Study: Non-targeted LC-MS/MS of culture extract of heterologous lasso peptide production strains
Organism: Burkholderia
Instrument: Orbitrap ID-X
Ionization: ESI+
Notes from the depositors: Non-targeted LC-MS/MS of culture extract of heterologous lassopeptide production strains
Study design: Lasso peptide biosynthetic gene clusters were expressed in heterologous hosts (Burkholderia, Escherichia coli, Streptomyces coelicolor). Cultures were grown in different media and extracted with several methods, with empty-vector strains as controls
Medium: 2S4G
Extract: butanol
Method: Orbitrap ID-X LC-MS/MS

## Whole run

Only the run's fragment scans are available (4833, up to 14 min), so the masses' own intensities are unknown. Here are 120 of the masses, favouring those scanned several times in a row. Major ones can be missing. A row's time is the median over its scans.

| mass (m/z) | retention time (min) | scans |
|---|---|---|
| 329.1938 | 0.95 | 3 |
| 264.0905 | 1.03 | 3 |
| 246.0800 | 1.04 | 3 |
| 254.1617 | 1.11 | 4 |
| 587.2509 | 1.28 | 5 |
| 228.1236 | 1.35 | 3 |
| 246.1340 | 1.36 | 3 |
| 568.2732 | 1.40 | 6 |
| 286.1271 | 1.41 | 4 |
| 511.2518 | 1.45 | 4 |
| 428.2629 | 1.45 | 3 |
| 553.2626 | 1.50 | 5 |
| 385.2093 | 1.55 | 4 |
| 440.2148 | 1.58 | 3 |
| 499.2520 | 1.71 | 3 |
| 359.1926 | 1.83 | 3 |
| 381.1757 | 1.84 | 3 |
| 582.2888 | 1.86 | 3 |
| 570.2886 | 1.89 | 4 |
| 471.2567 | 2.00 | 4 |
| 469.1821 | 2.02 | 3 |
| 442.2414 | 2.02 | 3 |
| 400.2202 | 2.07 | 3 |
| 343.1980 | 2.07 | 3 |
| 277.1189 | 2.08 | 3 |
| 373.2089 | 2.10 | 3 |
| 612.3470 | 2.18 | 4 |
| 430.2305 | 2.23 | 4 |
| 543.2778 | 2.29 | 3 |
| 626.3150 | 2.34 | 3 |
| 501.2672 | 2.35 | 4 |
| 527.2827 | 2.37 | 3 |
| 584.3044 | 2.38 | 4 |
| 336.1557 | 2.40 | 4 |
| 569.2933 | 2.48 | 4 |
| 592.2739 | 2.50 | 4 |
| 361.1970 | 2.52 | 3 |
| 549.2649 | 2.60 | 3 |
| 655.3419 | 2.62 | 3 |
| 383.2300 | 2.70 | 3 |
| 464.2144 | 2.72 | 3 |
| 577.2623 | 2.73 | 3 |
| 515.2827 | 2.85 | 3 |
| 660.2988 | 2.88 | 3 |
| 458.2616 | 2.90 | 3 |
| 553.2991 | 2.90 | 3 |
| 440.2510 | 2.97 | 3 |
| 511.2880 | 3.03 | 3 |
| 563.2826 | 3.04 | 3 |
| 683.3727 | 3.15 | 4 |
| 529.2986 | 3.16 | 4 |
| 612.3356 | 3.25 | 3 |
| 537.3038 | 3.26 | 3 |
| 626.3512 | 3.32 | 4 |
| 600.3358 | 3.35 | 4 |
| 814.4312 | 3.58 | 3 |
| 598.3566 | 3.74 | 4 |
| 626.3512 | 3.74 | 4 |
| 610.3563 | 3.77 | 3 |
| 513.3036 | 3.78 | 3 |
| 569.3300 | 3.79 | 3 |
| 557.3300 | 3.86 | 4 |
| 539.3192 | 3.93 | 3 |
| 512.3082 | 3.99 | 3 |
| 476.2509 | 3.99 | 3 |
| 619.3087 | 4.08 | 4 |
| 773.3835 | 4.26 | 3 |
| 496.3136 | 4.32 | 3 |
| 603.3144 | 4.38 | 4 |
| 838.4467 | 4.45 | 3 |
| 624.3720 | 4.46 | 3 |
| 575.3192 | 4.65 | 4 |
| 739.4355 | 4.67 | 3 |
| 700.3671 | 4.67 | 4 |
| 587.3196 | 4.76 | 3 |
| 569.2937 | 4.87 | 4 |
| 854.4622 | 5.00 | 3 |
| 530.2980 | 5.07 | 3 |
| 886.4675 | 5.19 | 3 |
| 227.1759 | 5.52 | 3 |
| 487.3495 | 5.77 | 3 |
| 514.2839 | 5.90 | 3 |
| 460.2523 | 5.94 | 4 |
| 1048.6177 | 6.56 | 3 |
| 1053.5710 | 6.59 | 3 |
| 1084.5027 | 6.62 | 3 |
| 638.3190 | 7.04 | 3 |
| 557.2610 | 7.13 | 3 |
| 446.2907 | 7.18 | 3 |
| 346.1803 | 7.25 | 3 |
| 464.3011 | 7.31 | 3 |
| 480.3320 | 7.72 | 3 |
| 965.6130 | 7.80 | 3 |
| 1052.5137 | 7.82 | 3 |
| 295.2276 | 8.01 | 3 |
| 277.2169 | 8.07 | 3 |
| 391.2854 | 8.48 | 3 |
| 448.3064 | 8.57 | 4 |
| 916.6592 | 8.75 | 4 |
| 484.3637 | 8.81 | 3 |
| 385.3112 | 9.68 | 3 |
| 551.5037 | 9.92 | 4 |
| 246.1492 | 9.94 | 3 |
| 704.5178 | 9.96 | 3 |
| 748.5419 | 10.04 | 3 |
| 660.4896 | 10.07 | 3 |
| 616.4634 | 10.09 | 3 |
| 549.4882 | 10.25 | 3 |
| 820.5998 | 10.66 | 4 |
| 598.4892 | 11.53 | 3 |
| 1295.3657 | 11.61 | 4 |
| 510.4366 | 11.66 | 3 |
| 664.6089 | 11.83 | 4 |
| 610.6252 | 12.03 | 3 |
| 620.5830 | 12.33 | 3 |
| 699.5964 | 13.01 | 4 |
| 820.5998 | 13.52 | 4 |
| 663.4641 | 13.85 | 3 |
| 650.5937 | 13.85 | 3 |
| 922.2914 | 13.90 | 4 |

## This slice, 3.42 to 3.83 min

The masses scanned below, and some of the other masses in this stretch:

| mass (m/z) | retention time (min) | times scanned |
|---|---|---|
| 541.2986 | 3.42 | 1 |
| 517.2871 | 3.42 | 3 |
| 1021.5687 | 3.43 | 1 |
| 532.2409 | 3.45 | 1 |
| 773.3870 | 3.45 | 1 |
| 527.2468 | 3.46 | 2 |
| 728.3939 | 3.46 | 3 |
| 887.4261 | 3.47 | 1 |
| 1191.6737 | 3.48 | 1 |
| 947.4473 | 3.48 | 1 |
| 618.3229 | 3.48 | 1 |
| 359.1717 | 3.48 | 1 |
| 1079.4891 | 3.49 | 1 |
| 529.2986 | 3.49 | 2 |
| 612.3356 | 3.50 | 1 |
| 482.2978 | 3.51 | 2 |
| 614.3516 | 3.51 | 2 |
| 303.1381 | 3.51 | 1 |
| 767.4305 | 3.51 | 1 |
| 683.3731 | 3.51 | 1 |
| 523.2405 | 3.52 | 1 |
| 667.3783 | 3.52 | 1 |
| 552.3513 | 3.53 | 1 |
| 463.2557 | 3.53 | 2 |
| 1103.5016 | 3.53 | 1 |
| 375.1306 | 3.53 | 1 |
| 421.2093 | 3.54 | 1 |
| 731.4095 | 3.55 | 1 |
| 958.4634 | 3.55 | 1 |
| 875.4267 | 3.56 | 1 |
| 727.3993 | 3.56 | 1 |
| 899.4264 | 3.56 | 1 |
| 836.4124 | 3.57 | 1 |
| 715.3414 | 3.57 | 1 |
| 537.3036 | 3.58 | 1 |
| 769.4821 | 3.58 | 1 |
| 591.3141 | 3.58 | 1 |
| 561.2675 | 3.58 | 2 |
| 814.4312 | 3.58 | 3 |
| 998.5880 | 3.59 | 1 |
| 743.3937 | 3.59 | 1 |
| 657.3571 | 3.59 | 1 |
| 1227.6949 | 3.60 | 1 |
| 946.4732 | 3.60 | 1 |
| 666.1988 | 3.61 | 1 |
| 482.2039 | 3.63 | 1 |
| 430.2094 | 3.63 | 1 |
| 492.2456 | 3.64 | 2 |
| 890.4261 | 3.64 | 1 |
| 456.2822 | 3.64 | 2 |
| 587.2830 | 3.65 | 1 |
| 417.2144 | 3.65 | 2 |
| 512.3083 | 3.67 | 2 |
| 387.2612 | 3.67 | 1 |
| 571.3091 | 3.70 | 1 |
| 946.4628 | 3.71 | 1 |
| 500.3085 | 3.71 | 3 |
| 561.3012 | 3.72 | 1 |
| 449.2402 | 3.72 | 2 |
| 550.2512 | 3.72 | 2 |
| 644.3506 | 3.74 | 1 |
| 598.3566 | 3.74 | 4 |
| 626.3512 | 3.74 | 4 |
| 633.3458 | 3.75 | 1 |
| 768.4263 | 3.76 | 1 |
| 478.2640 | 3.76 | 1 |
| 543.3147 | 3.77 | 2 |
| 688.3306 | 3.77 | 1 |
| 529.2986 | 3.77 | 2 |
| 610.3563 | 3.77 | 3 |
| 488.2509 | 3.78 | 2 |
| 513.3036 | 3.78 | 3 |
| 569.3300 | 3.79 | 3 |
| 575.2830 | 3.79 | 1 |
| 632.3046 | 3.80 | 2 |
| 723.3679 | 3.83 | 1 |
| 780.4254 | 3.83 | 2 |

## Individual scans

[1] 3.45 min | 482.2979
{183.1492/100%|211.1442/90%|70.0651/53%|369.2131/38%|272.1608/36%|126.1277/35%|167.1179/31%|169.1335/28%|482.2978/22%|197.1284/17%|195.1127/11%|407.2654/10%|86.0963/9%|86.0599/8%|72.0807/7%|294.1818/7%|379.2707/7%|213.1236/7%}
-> Likely formula C23H39N5O6 ([M+H]+, ion C23H40N5O6+). Likely class: Polypeptides.
Annotated peaks:
  m/z 70.0651 C4H8N+
  m/z 72.0807 C4H10N+
  m/z 86.0599 C4H8NO+
  m/z 86.0963 C5H12N+
  m/z 126.1277 C8H16N+
  m/z 167.1179 C9H15N2O+
  m/z 169.1335 C9H17N2O+
  m/z 183.1492 C10H19N2O+
  m/z 195.1127 C10H15N2O2+
  m/z 197.1284 C10H17N2O2+
  m/z 211.1442 C11H19N2O2+
  m/z 213.1236 C10H17N2O3+
  m/z 272.1608 C12H22N3O4+
  m/z 294.1818 C15H24N3O3+ loss of C8H16N2O3
  m/z 369.2131 C17H29N4O5+ loss of C6H11NO
  m/z 379.2707 C20H35N4O3+ loss of C3H5NO3
  m/z 407.2654 C21H35N4O4+ loss of C2H5NO2
  m/z 482.2978 precursor

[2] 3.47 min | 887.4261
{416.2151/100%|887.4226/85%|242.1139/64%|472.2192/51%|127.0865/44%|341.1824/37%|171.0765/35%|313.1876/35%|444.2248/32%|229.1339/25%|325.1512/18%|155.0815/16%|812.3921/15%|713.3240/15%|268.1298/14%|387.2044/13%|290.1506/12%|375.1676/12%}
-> Likely formula C40H58N10O13 ([M+H]+, ion C40H59N10O13+).
Annotated peaks:
  m/z 127.0865 C6H11N2O+
  m/z 155.0815 C7H11N2O2+
  m/z 171.0765 C7H11N2O3+
  m/z 229.1339 C14H17N2O+
  m/z 242.1139 C10H16N3O4+
  m/z 290.1506 C15H20N3O3+
  m/z 812.3921 C38H54N9O11+ loss of C2H5NO2
  m/z 887.4226 precursor

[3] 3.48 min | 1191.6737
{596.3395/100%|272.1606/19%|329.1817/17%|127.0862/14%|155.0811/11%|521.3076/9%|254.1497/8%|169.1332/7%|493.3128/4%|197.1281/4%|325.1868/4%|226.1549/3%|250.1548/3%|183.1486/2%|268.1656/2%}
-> Ion formula probably C54H91N14O16+. Another ion of the same compound would help confirm this. Much of the strong signal is not assigned to this ion.

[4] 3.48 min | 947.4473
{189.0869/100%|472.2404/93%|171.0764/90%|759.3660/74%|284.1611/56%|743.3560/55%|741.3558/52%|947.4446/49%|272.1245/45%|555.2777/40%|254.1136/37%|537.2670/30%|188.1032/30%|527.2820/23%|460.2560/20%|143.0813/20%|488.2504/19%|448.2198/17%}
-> Tentatively CC(C)CC(NC(=O)CNC(=O)C1CC(O)CN1C(=O)C(NC(=O)CNC(=O)C1CC(O)CN1C(=O)C(Cc1ccccc1)NC(=O)CN)C(C)O)C(=O)N1CC(O)CC1C(=O)NCC(=O)O or a related isomer (C42H62N10O15, [M+H]+). Likely class: Carboxylic acids and derivatives.
Annotated peaks:
  m/z 143.0813 C6H11N2O2+
  m/z 171.0764 C7H11N2O3+
  m/z 188.1032 C7H14N3O3+
  m/z 189.0869 C7H13N2O4+
  m/z 254.1136 C11H16N3O4+
  m/z 947.4446 precursor

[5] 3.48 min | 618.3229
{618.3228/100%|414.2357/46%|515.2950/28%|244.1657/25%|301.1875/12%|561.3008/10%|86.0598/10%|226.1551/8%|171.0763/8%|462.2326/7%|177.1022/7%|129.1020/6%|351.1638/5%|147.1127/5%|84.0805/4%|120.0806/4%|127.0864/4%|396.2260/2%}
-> Likely NCCCCC(NC(=O)C1CCCN1C(=O)CNC(=O)C1CC(O)CN1C(=O)C(Cc1ccccc1)NC(=O)CN)C(=O)O or a close isomer (C29H43N7O8, [M+H]+). Likely class: Carboxylic acids and derivatives.
Annotated peaks:
  m/z 84.0805 C5H10N+
  m/z 86.0598 C4H8NO+
  m/z 120.0806 C8H10N+
  m/z 127.0864 C6H11N2O+
  m/z 129.1020 C6H13N2O+
  m/z 147.1127 C6H15N2O2+
  m/z 171.0763 C7H11N2O3+
  m/z 177.1022 C10H13N2O+
  m/z 226.1551 C11H20N3O2+
  m/z 244.1657 C11H22N3O3+
  m/z 301.1875 C13H25N4O4+
  m/z 414.2357 C18H32N5O6+
  m/z 462.2326 C17H32N7O8+ loss of C12H12
  m/z 515.2950 C23H41N5O8+•
  m/z 618.3228 precursor

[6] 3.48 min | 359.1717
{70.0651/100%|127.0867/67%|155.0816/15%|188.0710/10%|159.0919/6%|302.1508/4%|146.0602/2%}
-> Likely NCC(=O)N1CCCC1C(=O)NC(Cc1c[nH]c2ccccc12)C(=O)O or a close isomer (C18H22N4O4, [M+H]+). Likely class: Carboxylic acids and derivatives.
Annotated peaks:
  m/z 70.0651 C4H8N+
  m/z 127.0867 C6H11N2O+
  m/z 155.0816 C7H11N2O2+
  m/z 159.0919 C10H11N2+
  m/z 188.0710 C11H10NO2+ loss of C7H13N3O2
  m/z 302.1508 C16H20N3O3+ loss of C2H3NO

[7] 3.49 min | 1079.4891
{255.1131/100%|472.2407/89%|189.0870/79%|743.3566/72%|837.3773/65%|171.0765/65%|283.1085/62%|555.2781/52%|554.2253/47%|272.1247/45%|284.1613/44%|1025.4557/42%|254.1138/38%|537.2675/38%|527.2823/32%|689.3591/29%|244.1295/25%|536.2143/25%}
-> Neutral losses: 3 H2O to 1025.4557. Small ions: 171.0765 C7H11N2O3+.

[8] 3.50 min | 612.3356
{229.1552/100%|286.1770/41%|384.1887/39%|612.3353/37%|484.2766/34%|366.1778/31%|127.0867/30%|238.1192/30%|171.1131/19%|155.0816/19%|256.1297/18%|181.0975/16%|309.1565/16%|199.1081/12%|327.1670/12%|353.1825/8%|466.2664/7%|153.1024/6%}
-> Likely formula C27H45N7O9 ([M+H]+, ion C27H46N7O9+). Likely class: Polypeptides.
Annotated peaks:
  m/z 127.0867 C6H11N2O+
  m/z 153.1024 C8H13N2O+
  m/z 155.0816 C7H11N2O2+
  m/z 171.1131 C8H15N2O2+
  m/z 181.0975 C9H13N2O2+
  m/z 199.1081 C9H15N2O3+
  m/z 229.1552 C11H21N2O3+
  m/z 238.1192 C11H16N3O3+
  m/z 309.1565 C14H21N4O4+
  m/z 327.1670 C14H23N4O5+
  m/z 353.1825 C16H25N4O5+
  m/z 366.1778 C16H24N5O5+
  m/z 384.1887 C16H26N5O6+
  m/z 466.2664 C22H36N5O6+ loss of C5H10N2O3
  m/z 484.2766 C22H38N5O7+ loss of C5H8N2O2
  m/z 612.3353 precursor

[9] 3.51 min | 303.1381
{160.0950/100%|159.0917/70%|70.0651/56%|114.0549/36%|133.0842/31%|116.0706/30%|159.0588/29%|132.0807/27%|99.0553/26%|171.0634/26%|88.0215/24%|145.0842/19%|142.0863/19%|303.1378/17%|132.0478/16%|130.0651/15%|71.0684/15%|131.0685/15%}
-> Likely formula C13H22N2O4S ([M+H]+, ion C13H23N2O4S+). A better scan would help confirm this.
Candidates for C13H22N2O4S [M+H]+, with the chance of each:
  Cc1ncc(CO)c(CNCC(C)(C)S(C)(=O)=O)c1O, p=0.25
  other, p=0.75
Annotated peaks:
  m/z 70.0651 C4H8N+
  m/z 88.0215 C3H6NS+
  m/z 99.0553 C4H7N2O+
  m/z 114.0549 C5H8NO2+ loss of C8H15NO2S
  m/z 116.0706 C5H10NO2+ loss of C8H13NO2S
  m/z 130.0651 C9H8N+
  m/z 132.0478 C5H10NOS+ loss of C8H13NO3
  m/z 132.0807 C9H10N+
  m/z 142.0863 C7H12NO2+ loss of C6H11NO2S
  m/z 159.0588 C6H11N2OS+ loss of C7H12O3
  m/z 159.0917 C10H11N2+
  m/z 303.1378 precursor

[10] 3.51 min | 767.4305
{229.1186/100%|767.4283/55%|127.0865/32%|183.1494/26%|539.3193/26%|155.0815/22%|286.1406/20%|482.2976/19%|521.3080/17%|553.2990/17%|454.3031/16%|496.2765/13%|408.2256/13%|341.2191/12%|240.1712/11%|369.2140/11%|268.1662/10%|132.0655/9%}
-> Small ions: 155.0815 C7H11N2O2+, 132.0655 C5H10NO3+, 127.0865 C6H11N2O+.

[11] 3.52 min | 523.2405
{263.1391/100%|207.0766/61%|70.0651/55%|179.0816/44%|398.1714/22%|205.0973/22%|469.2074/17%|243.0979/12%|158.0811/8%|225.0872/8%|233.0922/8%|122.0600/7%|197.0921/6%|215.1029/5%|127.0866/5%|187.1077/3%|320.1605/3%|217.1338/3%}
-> Candidate ion formulas, none certain: C24H35N4O9+ 0.16. Neutral losses: 3 H2O to 469.2074. Small ions: 158.0811 C7H12NO3+, 122.0600 C7H8NO+, 70.0651 C4H8N+. Possible markers: 70.0651 (proline immonium).

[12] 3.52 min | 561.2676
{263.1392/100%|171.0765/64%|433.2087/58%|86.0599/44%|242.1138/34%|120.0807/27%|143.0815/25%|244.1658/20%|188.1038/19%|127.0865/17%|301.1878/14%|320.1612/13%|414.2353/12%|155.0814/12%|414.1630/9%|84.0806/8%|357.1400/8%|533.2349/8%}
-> Likely formula C26H36N6O8 ([M+H]+, ion C26H37N6O8+). Likely class: Carboxylic acids and derivatives.
Annotated peaks:
  m/z 84.0806 C5H10N+
  m/z 86.0599 C4H8NO+
  m/z 120.0807 C8H10N+
  m/z 127.0865 C6H11N2O+
  m/z 143.0815 C6H11N2O2+
  m/z 155.0814 C7H11N2O2+
  m/z 171.0765 C7H11N2O3+
  m/z 188.1038 C7H14N3O3+
  m/z 242.1138 C10H16N3O4+
  m/z 244.1658 C11H22N3O3+
  m/z 263.1392 C14H19N2O3+
  m/z 301.1878 C13H25N4O4+
  m/z 320.1612 C16H22N3O4+
  m/z 357.1400 C14H21N4O7+
  m/z 414.1630 C16H24N5O8+ loss of C10H13N
  m/z 414.2353 C18H32N5O6+ loss of C8H5NO2
  m/z 433.2087 C21H29N4O6+ loss of C5H8N2O2
  m/z 533.2349 C24H33N6O8+ loss of C2H4

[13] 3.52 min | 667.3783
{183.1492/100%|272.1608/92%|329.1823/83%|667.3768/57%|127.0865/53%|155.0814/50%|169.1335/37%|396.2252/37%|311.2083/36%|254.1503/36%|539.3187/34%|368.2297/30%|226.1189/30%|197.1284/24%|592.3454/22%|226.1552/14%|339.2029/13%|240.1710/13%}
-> Likely formula C30H50N8O9 ([M+H]+, ion C30H51N8O9+). Likely class: Polypeptides.
Annotated peaks:
  m/z 127.0865 C6H11N2O+
  m/z 155.0814 C7H11N2O2+
  m/z 169.1335 C9H17N2O+
  m/z 183.1492 C10H19N2O+
  m/z 197.1284 C10H17N2O2+
  m/z 226.1189 C10H16N3O3+
  m/z 226.1552 C11H20N3O2+
  m/z 240.1710 C12H22N3O2+
  m/z 254.1503 C12H20N3O3+
  m/z 272.1608 C12H22N3O4+
  m/z 311.2083 C15H27N4O3+
  m/z 368.2297 C17H30N5O4+
  m/z 396.2252 C18H30N5O5+
  m/z 539.3187 C25H43N6O7+ loss of C5H8N2O2
  m/z 592.3454 C28H46N7O7+ loss of C2H5NO2
  m/z 667.3768 precursor

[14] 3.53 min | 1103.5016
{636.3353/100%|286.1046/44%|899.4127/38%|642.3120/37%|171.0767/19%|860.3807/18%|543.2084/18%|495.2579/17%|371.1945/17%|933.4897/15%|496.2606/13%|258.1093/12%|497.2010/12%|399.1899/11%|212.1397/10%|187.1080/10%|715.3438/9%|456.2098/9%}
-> Small ions: 171.0767 C7H11N2O3+.

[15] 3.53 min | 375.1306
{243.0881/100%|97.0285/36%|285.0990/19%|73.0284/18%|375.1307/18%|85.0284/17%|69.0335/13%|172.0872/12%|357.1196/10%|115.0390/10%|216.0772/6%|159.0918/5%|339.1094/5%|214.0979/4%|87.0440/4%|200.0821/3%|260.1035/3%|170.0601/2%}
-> Likely formula C17H18N4O6 ([M+H]+, ion C17H19N4O6+). Likely class: Pteridines and derivatives.
Annotated peaks:
  m/z 69.0335 C4H5O+
  m/z 73.0284 C3H5O2+
  m/z 85.0284 C4H5O2+
  m/z 97.0285 C5H5O2+
  m/z 115.0390 C5H7O3+
  m/z 159.0918 C10H11N2+
  m/z 172.0872 C10H10N3+
  m/z 214.0979 C12H12N3O+ loss of C5H7NO5
  m/z 216.0772 C11H10N3O2+ loss of C6H9NO4
  m/z 243.0881 C12H11N4O2+ loss of C5H8O4
  m/z 285.0990 C14H13N4O3+ loss of C3H6O3
  m/z 339.1094 C17H15N4O4+ loss of 2 H2O
  m/z 357.1196 C17H17N4O5+ loss of H2O
  m/z 375.1307 precursor

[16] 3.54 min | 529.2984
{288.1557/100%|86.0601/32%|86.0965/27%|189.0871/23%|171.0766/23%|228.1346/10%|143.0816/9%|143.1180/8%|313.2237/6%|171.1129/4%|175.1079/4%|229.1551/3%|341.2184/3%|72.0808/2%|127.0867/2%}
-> Likely formula C23H40N6O8 ([M+H]+, ion C23H41N6O8+).
Annotated peaks:
  m/z 86.0601 C4H8NO+
  m/z 86.0965 C5H12N+
  m/z 143.0816 C6H11N2O2+
  m/z 143.1180 C7H15N2O+
  m/z 171.0766 C7H11N2O3+
  m/z 171.1129 C8H15N2O2+
  m/z 175.1079 C7H15N2O3+
  m/z 189.0871 C7H13N2O4+
  m/z 228.1346 C10H18N3O3+
  m/z 288.1557 C12H22N3O5+
  m/z 313.2237 C15H29N4O3+

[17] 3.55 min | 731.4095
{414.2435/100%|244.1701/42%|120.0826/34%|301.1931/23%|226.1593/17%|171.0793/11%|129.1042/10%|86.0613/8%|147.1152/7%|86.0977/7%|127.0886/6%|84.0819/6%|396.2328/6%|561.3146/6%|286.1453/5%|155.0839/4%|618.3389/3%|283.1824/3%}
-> Ion formula probably C33H56N8NaO9+. Another ion of the same compound would help confirm this.
Annotated peaks:
  m/z 171.0793 C10H9N3+•
  m/z 226.1593 C16H20N+
  m/z 244.1701 C16H22NO+

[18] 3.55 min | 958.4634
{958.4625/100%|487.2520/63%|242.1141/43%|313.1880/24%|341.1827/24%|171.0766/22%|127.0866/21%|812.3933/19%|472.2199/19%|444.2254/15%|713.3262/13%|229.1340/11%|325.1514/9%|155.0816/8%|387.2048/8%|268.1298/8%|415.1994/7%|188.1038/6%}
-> Small ions: 171.0766 C7H11N2O3+, 155.0816 C7H11N2O2+, 127.0866 C6H11N2O+.

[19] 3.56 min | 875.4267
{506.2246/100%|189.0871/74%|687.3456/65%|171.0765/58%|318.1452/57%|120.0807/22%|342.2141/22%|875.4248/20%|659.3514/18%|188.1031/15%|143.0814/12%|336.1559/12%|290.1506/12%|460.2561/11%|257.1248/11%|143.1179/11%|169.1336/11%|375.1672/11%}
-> Small ions: 171.0765 C7H11N2O3+, 169.1336 C9H17N2O+, 143.1179 C7H15N2O+, 143.0814 C6H11N2O2+, 120.0807 C8H10N+. Possible markers: 120.0807 (phenylalanine immonium).

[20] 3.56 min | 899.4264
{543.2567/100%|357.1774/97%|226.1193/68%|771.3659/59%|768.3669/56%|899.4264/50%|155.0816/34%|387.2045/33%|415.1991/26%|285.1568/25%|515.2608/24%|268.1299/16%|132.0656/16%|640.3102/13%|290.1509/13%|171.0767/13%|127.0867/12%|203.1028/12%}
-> Small ions: 171.0767 C7H11N2O3+, 155.0816 C7H11N2O2+, 132.0656 C5H10NO3+, 127.0867 C6H11N2O+.

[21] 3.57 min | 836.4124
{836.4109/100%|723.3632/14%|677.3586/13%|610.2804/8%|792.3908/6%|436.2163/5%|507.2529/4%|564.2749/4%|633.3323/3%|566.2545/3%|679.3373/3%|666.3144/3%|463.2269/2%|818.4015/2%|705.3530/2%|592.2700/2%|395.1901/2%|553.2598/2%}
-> Neutral losses: H2O to 818.4015, C8H13NO5 to 633.3323.

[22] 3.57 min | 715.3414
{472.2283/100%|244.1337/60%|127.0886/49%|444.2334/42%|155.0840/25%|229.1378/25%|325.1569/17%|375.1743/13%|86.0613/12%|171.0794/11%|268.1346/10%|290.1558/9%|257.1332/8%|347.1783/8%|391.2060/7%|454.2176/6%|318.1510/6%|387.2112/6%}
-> Likely formula C33H46N8O10 ([M+H]+, ion C33H47N8O10+). Likely class: Polypeptides. A better scan would help confirm this.
Annotated peaks:
  m/z 171.0794 C10H9N3+•
  m/z 244.1337 C15H18NO2+
  m/z 257.1332 C20H17+
  m/z 325.1569 C8H21N8O6+
  m/z 454.2176 C21H32N3O8+
  m/z 472.2283 C21H34N3O9+

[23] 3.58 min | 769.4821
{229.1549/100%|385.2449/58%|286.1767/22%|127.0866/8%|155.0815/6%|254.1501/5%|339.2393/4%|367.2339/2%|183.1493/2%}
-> Ion formula probably C36H65N8O10+. Another ion of the same compound would help confirm this.
Annotated peaks:
  m/z 127.0866 C6H11N2O+
  m/z 155.0815 C7H11N2O2+
  m/z 229.1549 C11H21N2O3+
  m/z 254.1501 C12H20N3O3+

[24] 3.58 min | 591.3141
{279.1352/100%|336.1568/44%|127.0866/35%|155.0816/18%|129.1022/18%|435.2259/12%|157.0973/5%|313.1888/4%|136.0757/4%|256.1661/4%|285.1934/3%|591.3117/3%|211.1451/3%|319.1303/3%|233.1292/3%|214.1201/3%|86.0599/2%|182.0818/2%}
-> Likely formula C28H42N6O8 ([M+H]+, ion C28H43N6O8+). Likely class: Polypeptides.
Annotated peaks:
  m/z 127.0866 C6H11N2O+
  m/z 129.1022 C6H13N2O+
  m/z 155.0816 C7H11N2O2+
  m/z 157.0973 C7H13N2O2+
  m/z 435.2259 C23H33NO7+•
  m/z 591.3117 precursor

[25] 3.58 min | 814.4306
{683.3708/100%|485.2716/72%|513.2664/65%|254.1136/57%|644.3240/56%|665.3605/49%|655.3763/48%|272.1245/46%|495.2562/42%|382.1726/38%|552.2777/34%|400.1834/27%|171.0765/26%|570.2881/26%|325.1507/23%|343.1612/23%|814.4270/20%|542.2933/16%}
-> Small ions: 171.0765 C7H11N2O3+.

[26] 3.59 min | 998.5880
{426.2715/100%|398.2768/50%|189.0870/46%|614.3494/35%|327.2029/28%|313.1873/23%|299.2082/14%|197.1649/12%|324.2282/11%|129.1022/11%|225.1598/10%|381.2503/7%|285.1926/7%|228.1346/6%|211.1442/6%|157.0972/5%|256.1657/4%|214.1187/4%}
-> Small ions: 157.0972 C7H13N2O2+, 129.1022 C6H13N2O+.

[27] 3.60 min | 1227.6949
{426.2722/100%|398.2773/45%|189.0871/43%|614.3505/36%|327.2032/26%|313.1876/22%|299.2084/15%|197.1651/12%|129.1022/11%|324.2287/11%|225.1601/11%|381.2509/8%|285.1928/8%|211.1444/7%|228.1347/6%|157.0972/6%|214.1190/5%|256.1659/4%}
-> Likely formula C27H47N7O9 ([2M+H]+, ion C54H95N14O18+). Another ion of the same compound would help confirm this.
Annotated peaks:
  m/z 129.1022 C6H13N2O+
  m/z 157.0972 C7H13N2O2+
  m/z 189.0871 C7H13N2O4+
  m/z 197.1651 C11H21N2O+
  m/z 211.1444 C11H19N2O2+
  m/z 214.1190 C9H16N3O3+
  m/z 225.1601 C12H21N2O2+
  m/z 228.1347 C10H18N3O3+
  m/z 256.1659 C12H22N3O3+
  m/z 285.1928 C13H25N4O3+
  m/z 299.2084 C14H27N4O3+
  m/z 324.2287 C17H30N3O3+

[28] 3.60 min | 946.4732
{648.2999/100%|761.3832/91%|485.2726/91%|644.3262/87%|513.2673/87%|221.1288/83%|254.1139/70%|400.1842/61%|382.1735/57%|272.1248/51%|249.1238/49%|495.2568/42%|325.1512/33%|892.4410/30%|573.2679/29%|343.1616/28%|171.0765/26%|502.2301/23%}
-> Neutral losses: 3 H2O to 892.4410. Small ions: 171.0765 C7H11N2O3+.

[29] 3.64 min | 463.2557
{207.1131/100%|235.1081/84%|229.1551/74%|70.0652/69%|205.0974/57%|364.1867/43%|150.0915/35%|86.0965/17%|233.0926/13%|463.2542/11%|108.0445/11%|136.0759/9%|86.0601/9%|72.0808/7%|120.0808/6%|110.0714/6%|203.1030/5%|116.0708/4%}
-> Ion formula C23H35N4O6+; adduct and structure open.
Annotated peaks:
  m/z 70.0652 C4H8N+
  m/z 72.0808 C4H10N+
  m/z 86.0601 C4H8NO+
  m/z 86.0965 C5H12N+
  m/z 108.0445 C6H6NO+
  m/z 110.0714 C5H8N3+
  m/z 116.0708 C5H10NO2+
  m/z 120.0808 C8H10N+
  m/z 136.0759 C8H10NO+
  m/z 150.0915 C9H12NO+
  m/z 203.1030 C8H15N2O4+
  m/z 205.0974 C11H13N2O2+
  m/z 207.1131 C11H15N2O2+
  m/z 229.1551 C11H21N2O3+
  m/z 233.0926 C12H13N2O3+
  m/z 235.1081 C12H15N2O3+
  m/z 364.1867 C18H26N3O5+ loss of C5H9NO
  m/z 463.2542 precursor

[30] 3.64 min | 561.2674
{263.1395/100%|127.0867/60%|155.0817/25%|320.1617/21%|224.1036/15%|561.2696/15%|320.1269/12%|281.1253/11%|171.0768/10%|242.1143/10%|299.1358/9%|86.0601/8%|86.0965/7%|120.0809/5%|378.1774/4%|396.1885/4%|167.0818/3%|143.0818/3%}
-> Likely formula C26H36N6O8 ([M+H]+, ion C26H37N6O8+). Likely class: Polypeptides.
Candidates for C26H36N6O8 [M+H]+, with the chance of each:
  NCC(=O)N1CCCC1C(=O)NC(CO)C(=O)NCC(=O)N1CCCC1C(=O)NC(Cc1ccccc1)C(=O)O (in silico), p=0.19
  other, p=0.81
Annotated peaks:
  m/z 86.0601 C4H8NO+
  m/z 86.0965 C5H12N+
  m/z 120.0809 C8H10N+
  m/z 127.0867 C6H11N2O+
  m/z 155.0817 C7H11N2O2+
  m/z 171.0768 C7H11N2O3+
  m/z 224.1036 C10H14N3O3+
  m/z 242.1143 C10H16N3O4+
  m/z 263.1395 C14H19N2O3+
  m/z 281.1253 C12H17N4O4+
  m/z 299.1358 C12H19N4O5+
  m/z 320.1617 C16H22N3O4+
  m/z 378.1774 C17H24N5O5+ loss of C9H13NO3
  m/z 561.2696 precursor

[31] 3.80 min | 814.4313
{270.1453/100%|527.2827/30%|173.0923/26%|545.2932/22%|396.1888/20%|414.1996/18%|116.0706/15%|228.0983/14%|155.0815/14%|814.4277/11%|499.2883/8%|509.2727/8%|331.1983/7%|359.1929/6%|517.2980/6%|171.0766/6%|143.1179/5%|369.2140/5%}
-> Small ions: 173.0923 C7H13N2O3+, 171.0766 C7H11N2O3+, 155.0815 C7H11N2O2+, 143.1179 C7H15N2O+, 116.0706 C5H10NO2+.

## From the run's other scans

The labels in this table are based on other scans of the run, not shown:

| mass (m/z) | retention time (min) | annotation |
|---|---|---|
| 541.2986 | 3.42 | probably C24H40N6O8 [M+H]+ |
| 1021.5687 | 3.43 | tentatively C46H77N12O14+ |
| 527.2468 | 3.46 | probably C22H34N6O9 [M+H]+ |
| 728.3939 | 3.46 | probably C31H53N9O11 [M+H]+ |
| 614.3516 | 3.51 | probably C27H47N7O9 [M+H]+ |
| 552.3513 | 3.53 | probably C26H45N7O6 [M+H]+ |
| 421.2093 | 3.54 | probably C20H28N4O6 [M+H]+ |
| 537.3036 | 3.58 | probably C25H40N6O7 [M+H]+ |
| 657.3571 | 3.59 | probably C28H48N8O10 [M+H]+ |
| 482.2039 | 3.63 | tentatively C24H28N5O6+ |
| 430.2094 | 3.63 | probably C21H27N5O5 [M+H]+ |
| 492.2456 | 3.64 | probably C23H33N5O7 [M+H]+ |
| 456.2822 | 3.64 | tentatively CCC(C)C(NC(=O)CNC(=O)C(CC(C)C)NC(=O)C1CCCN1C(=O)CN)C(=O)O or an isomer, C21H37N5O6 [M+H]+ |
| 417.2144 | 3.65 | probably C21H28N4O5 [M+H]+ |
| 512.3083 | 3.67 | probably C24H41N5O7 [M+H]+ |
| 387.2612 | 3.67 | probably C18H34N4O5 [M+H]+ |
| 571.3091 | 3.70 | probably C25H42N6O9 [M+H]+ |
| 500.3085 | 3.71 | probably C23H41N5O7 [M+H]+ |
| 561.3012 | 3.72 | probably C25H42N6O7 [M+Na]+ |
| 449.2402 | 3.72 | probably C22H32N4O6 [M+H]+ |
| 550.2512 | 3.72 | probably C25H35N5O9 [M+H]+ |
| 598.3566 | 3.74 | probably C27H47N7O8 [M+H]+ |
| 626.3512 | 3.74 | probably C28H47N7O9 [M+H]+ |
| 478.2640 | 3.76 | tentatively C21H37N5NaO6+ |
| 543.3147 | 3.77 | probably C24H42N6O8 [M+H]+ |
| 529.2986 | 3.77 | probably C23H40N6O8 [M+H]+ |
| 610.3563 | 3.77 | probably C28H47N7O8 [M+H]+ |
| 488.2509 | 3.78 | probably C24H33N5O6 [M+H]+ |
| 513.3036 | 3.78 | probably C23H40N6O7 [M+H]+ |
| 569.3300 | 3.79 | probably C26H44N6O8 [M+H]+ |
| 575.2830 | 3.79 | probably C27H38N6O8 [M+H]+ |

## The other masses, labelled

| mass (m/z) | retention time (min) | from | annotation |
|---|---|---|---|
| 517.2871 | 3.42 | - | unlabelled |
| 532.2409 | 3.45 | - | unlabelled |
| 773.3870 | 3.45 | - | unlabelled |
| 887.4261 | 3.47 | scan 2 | probably C40H58N10O13 [M+H]+ |
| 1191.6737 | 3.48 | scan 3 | tentatively C54H91N14O16+ (the spectrum may be mixed) |
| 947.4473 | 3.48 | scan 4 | tentatively CC(C)CC(NC(=O)CNC(=O)C1CC(O)CN1C(=O)C(NC(=O)CNC(=O)C1CC(O)CN1C(=O)C(Cc1ccccc1)NC(=O)CN)C(C)O)C(=O)N1CC(O)CC1C(=O)NCC(=O)O or an isomer, C42H62N10O15 [M+H]+ |
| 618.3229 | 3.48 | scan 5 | likely NCCCCC(NC(=O)C1CCCN1C(=O)CNC(=O)C1CC(O)CN1C(=O)C(Cc1ccccc1)NC(=O)CN)C(=O)O or an isomer, C29H43N7O8 [M+H]+ |
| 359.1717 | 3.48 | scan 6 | likely NCC(=O)N1CCCC1C(=O)NC(Cc1c[nH]c2ccccc12)C(=O)O or an isomer, C18H22N4O4 [M+H]+ |
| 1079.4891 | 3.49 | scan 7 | unlabelled |
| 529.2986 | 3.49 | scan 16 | probably C23H40N6O8 [M+H]+ |
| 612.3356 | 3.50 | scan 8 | probably C27H45N7O9 [M+H]+ |
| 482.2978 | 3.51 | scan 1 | probably C23H39N5O6 [M+H]+ |
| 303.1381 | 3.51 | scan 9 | probably C13H22N2O4S [M+H]+ |
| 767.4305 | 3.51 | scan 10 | unlabelled |
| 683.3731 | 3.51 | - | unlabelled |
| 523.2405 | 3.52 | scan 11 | unlabelled |
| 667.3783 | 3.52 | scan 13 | probably C30H50N8O9 [M+H]+ |
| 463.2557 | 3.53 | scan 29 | C23H35N4O6+ |
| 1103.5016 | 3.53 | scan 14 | unlabelled |
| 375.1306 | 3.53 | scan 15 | probably C17H18N4O6 [M+H]+ |
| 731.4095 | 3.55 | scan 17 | tentatively C33H56N8NaO9+ |
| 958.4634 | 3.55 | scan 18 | unlabelled |
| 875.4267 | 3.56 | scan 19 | unlabelled |
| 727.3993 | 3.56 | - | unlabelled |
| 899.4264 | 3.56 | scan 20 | unlabelled |
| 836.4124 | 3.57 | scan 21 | unlabelled |
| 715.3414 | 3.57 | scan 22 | probably C33H46N8O10 [M+H]+ |
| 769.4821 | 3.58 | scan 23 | tentatively C36H65N8O10+ |
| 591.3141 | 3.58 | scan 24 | probably C28H42N6O8 [M+H]+ |
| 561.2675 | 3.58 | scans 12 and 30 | probably C26H36N6O8 [M+H]+ |
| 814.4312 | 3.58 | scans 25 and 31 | unlabelled |
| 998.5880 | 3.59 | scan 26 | unlabelled |
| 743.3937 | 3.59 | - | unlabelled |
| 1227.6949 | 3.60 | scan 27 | probably C27H47N7O9 [2M+H]+ |
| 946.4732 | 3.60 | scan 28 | unlabelled |
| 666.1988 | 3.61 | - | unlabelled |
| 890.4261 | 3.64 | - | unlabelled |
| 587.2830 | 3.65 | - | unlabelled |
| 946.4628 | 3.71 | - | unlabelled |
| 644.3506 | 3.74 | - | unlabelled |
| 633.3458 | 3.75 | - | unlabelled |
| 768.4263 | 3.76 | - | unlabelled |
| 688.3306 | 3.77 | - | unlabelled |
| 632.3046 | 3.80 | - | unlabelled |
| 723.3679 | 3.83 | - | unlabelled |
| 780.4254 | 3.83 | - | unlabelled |